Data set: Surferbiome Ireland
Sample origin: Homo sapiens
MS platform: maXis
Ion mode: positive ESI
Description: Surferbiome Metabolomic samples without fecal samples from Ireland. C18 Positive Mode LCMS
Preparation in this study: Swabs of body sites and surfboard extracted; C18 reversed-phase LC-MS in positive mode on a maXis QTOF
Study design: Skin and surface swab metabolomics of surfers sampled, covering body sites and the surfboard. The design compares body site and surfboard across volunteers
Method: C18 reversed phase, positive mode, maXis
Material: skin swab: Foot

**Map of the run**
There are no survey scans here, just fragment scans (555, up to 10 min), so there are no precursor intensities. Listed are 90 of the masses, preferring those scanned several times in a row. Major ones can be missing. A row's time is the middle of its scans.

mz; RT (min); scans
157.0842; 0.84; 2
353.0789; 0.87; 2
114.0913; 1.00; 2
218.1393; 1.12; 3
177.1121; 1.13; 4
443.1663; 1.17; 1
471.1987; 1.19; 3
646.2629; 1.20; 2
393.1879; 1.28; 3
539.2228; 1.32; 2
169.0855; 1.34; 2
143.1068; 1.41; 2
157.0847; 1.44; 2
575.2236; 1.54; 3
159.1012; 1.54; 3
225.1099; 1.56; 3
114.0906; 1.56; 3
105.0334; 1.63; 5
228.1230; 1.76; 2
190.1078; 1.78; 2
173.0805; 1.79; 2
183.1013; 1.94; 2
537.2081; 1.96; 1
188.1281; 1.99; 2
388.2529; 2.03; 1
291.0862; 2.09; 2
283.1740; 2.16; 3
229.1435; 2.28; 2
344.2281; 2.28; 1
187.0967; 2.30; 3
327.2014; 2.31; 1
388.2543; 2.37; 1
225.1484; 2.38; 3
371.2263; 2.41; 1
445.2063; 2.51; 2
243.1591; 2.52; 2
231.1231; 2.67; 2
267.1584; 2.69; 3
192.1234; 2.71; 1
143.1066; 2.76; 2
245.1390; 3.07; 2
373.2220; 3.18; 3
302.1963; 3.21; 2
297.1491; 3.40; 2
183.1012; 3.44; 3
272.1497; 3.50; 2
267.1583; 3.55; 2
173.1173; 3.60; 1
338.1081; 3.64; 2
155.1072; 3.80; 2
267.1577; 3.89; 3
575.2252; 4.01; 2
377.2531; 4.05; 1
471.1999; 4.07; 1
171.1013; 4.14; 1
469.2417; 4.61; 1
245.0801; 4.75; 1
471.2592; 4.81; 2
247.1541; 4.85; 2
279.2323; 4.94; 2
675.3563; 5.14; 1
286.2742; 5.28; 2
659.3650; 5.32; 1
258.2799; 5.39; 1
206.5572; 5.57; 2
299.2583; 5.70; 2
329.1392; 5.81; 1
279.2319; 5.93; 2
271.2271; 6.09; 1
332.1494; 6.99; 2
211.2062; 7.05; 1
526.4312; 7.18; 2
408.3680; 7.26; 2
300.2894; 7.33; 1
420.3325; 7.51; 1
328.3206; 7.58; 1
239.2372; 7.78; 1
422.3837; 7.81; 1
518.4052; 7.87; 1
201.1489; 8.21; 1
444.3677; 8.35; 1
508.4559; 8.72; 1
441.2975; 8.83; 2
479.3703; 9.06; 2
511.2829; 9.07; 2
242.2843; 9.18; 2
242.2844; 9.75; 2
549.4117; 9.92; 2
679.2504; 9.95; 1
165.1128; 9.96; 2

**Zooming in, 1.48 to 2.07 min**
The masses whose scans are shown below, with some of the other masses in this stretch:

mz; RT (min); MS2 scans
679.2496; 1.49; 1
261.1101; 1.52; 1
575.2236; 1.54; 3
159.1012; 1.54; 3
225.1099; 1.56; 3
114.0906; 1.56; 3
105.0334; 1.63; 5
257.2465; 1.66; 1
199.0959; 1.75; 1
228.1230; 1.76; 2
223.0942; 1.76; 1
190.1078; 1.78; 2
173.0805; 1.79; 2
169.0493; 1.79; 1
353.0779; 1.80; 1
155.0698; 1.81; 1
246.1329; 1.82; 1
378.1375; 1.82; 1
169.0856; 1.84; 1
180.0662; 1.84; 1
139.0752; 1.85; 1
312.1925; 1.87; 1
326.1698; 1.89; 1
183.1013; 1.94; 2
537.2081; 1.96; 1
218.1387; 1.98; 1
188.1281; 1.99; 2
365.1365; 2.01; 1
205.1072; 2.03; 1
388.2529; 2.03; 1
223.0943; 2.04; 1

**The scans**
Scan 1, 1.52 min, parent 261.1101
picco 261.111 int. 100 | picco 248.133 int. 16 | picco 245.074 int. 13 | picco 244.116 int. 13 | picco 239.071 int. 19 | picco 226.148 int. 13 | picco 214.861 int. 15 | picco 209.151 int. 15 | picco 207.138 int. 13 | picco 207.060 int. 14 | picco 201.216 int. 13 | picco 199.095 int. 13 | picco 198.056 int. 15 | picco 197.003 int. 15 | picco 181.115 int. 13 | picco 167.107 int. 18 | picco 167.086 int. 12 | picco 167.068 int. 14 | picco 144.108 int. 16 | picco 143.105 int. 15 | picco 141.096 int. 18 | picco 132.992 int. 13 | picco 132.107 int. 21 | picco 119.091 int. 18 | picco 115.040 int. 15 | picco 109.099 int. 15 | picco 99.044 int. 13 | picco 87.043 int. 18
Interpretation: Tentative composition C13H18NaO4+. This scan alone may not settle the call. Much of the strong signal is not assigned to this ion.

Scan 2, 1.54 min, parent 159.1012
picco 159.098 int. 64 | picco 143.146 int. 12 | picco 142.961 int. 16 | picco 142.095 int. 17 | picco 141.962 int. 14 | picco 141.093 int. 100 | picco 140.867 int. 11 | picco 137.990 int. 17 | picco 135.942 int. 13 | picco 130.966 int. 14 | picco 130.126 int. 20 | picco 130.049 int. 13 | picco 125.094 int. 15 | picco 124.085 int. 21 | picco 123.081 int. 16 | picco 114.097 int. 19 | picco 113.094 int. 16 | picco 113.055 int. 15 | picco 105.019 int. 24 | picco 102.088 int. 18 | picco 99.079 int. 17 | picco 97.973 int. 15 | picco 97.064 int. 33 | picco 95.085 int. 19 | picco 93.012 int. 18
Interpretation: Precursor loses C2H4O2 to 99.079, CH2O2 + H2O to 95.085. By mass alone: 95.085 C7H11+.

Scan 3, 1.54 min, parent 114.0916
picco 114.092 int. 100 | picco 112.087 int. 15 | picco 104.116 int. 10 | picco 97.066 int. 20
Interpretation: Ion formula C6H12NO+; adduct and structure open.

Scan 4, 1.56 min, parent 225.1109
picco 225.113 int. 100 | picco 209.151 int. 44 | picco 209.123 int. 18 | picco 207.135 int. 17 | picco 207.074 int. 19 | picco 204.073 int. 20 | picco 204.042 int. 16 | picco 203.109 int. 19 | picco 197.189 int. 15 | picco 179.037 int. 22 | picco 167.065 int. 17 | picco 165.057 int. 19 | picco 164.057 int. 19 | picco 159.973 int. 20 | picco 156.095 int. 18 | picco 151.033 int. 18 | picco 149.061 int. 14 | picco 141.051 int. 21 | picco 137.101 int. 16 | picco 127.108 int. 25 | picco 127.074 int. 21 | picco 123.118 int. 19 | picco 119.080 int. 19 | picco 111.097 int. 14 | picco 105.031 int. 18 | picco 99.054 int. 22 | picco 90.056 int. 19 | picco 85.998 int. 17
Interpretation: Tentative composition C12H17O4+. The call may need more than this one scan. Much of the strong signal is not assigned to this ion.

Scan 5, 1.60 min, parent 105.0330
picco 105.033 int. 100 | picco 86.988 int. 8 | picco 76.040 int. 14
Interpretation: Tentative composition C7H5O+. This scan alone may not settle the call.

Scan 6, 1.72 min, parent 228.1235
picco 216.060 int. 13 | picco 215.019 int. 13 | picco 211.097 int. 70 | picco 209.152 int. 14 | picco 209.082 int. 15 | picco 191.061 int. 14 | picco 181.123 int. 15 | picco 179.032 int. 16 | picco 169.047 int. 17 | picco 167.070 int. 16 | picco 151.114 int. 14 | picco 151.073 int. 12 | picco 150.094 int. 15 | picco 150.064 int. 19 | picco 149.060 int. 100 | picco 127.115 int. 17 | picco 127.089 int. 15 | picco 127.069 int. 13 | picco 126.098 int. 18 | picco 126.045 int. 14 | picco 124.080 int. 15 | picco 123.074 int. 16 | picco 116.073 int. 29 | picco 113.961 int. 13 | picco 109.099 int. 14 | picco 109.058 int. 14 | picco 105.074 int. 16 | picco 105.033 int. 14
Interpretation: C11H18NO4+; most likely C11H17NO4 as [M+H]+. No structure assigned. Much of the strong signal is not assigned to this ion.

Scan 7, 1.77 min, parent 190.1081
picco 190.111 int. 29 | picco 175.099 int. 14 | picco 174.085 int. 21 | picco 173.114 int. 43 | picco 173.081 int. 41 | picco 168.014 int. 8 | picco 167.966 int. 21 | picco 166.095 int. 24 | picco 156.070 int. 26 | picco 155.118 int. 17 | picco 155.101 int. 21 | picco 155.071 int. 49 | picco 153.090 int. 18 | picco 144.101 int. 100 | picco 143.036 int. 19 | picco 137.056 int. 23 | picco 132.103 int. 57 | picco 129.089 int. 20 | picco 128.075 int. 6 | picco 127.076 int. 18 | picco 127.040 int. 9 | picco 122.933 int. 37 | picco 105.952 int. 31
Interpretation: Ion formula C8H16NO4+; adduct and structure open.

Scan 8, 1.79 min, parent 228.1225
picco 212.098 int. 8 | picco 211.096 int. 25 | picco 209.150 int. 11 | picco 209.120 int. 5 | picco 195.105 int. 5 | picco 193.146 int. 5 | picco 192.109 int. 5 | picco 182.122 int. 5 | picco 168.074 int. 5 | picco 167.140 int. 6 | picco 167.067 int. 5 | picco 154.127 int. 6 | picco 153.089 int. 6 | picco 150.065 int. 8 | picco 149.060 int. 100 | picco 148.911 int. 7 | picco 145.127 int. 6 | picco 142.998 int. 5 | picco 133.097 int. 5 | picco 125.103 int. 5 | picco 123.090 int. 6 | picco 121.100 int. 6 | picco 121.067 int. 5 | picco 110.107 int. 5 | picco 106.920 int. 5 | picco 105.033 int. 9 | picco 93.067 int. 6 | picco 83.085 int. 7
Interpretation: Tentative composition C11H18NO4+. Confidence 0.81.
Peaks:
- 211.096 = C11H15O4+ loss of NH3
- 149.060 = C9H9O2+
- 105.033 = C7H5O+
- 83.085 = C6H11+

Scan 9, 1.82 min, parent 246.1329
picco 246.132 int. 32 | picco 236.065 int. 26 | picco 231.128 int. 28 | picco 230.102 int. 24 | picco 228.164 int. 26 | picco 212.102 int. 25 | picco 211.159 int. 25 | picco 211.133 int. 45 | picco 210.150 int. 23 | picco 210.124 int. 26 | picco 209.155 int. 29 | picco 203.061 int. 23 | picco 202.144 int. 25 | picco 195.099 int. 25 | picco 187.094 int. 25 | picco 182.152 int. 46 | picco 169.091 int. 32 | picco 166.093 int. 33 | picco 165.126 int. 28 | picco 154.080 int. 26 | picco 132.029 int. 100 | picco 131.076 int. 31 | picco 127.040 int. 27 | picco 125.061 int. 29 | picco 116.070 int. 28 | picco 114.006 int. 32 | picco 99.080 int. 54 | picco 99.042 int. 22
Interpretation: Tentative composition C11H20NO5+. This scan alone may not settle the call. Much of the strong signal is not assigned to this ion.

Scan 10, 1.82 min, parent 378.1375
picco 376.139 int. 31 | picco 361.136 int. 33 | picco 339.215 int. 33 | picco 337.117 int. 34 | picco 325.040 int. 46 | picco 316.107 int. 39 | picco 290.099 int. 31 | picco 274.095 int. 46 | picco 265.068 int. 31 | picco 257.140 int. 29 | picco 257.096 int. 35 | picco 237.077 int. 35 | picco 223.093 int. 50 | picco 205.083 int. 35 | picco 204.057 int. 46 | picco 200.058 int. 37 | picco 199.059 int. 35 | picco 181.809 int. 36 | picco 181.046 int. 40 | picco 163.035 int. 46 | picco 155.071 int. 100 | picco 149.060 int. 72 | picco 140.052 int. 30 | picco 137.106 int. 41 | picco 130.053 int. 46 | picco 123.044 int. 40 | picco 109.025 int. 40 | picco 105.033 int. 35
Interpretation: Tentative composition C15H24NO10+. This scan alone may not settle the call. Much of the strong signal is not assigned to this ion.

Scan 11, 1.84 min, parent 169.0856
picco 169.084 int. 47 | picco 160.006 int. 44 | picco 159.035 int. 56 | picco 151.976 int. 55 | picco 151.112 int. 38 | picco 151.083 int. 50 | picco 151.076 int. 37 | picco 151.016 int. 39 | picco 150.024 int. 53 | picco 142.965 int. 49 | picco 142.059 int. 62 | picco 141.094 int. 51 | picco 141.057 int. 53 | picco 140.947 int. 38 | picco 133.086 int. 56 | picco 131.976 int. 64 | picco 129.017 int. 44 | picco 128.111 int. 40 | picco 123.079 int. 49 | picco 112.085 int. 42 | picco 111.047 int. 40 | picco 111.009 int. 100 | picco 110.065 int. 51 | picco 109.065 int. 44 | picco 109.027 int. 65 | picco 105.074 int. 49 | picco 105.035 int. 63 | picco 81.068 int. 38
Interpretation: Tentative composition C9H13O3+. Much of the strong signal is not assigned to this ion.

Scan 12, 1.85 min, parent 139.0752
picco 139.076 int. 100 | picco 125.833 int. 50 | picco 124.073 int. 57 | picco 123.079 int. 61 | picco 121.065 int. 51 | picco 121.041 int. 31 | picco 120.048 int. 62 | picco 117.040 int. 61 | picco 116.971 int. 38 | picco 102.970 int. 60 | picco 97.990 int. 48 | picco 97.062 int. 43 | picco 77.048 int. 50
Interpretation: Tentative composition C8H11O2+.

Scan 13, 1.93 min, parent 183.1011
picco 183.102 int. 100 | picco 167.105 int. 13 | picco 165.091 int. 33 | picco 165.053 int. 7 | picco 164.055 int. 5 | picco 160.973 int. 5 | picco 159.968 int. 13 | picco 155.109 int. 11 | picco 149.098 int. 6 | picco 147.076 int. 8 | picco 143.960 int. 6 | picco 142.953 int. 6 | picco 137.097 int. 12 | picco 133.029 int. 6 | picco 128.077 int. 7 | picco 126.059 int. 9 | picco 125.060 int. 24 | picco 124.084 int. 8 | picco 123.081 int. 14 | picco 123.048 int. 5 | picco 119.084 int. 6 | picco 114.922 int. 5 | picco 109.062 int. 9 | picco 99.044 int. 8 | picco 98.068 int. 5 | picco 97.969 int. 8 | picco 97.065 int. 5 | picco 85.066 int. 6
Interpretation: Tentative composition C10H15O3+.

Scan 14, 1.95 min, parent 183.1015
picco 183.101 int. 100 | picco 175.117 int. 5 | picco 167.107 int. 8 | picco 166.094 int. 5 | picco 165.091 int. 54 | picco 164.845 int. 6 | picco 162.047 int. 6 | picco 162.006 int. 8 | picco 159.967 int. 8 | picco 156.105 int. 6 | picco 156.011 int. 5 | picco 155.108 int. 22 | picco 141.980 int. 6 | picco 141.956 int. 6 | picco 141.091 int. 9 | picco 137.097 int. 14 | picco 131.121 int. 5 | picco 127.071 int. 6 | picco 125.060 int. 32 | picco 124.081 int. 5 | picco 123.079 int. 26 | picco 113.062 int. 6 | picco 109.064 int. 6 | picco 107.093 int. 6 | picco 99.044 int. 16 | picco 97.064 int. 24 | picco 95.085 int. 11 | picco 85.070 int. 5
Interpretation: Ion formula C10H15O3+; adduct and structure open. Confidence 1.00.
Peaks:
- 183.101 = C10H15O3+ (precursor)
- 165.091 = C10H13O2+ loss of H2O
- 155.108 = C9H15O2+ loss of CO
- 141.091 = C8H13O2+ loss of C2H2O
- 137.097 = C9H13O+ loss of CH2O2
- 125.060 = C7H9O2+ loss of C3H6O
- 123.079 = C8H11O+ loss of C2H4O2
- 99.044 = C5H7O2+ loss of C5H8O
- 97.064 = C6H9O+ loss of C4H6O2
- 95.085 = C7H11+ loss of C3H4O3

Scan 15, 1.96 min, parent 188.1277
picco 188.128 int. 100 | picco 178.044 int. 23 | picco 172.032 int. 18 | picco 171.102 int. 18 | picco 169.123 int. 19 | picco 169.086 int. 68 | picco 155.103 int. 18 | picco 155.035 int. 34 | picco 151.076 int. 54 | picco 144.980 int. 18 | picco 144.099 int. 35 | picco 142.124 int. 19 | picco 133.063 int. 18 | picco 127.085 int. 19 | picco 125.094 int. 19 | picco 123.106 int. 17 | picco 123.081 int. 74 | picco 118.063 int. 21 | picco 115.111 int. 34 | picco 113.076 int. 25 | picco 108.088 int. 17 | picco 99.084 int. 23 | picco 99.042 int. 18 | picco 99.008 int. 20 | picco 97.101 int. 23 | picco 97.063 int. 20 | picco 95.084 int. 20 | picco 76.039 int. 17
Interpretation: Tentative composition C9H18NO3+. Much of the strong signal is not assigned to this ion.

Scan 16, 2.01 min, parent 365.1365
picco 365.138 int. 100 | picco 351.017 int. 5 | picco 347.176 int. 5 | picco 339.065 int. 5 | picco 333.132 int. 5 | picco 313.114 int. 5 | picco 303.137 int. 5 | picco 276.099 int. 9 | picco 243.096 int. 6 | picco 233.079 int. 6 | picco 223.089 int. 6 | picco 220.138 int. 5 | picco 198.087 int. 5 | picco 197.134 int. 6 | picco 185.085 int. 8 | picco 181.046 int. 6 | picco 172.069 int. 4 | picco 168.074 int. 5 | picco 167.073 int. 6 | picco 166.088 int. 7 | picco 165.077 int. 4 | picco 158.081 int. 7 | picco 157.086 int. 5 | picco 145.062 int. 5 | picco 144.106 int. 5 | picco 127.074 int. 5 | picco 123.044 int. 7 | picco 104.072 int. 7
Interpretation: Tentative composition C20H22NaO5+. This ion alone may not settle the call.

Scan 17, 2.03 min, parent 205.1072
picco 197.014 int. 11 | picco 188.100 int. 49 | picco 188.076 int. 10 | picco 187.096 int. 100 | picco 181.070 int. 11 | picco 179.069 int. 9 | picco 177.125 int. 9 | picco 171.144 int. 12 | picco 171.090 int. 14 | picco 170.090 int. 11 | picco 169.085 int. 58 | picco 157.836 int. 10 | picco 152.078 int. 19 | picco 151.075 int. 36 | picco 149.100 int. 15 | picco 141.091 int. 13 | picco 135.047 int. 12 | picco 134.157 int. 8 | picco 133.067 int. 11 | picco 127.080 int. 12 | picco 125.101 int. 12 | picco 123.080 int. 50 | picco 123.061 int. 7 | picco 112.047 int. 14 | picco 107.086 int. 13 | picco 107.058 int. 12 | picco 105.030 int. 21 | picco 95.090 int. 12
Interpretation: C9H17O5+; most likely C9H16O5 as [M+H]+. No structure assigned.

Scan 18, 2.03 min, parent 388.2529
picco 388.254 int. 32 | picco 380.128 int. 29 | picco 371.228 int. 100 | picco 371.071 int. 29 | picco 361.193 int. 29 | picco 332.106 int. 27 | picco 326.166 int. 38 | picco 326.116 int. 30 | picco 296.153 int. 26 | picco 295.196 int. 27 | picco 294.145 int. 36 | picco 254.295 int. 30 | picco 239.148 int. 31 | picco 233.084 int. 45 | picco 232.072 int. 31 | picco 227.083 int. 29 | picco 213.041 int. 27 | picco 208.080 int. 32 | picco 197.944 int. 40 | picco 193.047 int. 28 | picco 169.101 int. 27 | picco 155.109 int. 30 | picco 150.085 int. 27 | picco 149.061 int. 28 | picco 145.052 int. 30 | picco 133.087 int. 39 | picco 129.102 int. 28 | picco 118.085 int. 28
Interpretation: By mass alone: 169.101 C13H13+, 133.087 C6H13O3+.

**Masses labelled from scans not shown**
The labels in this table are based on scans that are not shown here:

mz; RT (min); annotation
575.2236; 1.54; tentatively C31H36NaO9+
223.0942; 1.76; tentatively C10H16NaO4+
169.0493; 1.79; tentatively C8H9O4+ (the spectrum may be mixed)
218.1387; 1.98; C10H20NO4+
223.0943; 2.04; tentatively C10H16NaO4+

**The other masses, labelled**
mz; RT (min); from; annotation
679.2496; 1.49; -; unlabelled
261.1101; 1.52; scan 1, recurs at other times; tentatively C13H18NaO4+ (the spectrum may be mixed) (perhaps background, or a peak's tail)
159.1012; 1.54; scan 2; unlabelled
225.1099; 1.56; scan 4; tentatively C12H17O4+ (the spectrum may be mixed)
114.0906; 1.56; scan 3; probably C6H12NO+
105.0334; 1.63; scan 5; tentatively C7H5O+
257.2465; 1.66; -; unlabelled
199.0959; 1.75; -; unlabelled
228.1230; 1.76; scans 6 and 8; probably C11H17NO4 [M+H]+ (the spectrum may be mixed)
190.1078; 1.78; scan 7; probably C8H16NO4+
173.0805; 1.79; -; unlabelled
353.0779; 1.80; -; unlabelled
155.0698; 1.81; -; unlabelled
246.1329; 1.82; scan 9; tentatively C11H20NO5+ (the spectrum may be mixed)
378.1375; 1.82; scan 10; tentatively C15H24NO10+ (the spectrum may be mixed)
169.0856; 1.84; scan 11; tentatively C9H13O3+ (the spectrum may be mixed)
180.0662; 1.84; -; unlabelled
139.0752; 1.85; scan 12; tentatively C8H11O2+
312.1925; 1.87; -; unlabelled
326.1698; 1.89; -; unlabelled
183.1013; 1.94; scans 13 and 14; tentatively C10H15O3+
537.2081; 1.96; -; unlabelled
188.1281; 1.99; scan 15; tentatively C9H18NO3+ (the spectrum may be mixed)
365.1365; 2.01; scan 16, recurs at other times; tentatively C20H22NaO5+ (perhaps background, or a peak's tail)
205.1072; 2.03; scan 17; probably C9H16O5 [M+H]+
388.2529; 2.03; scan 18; unlabelled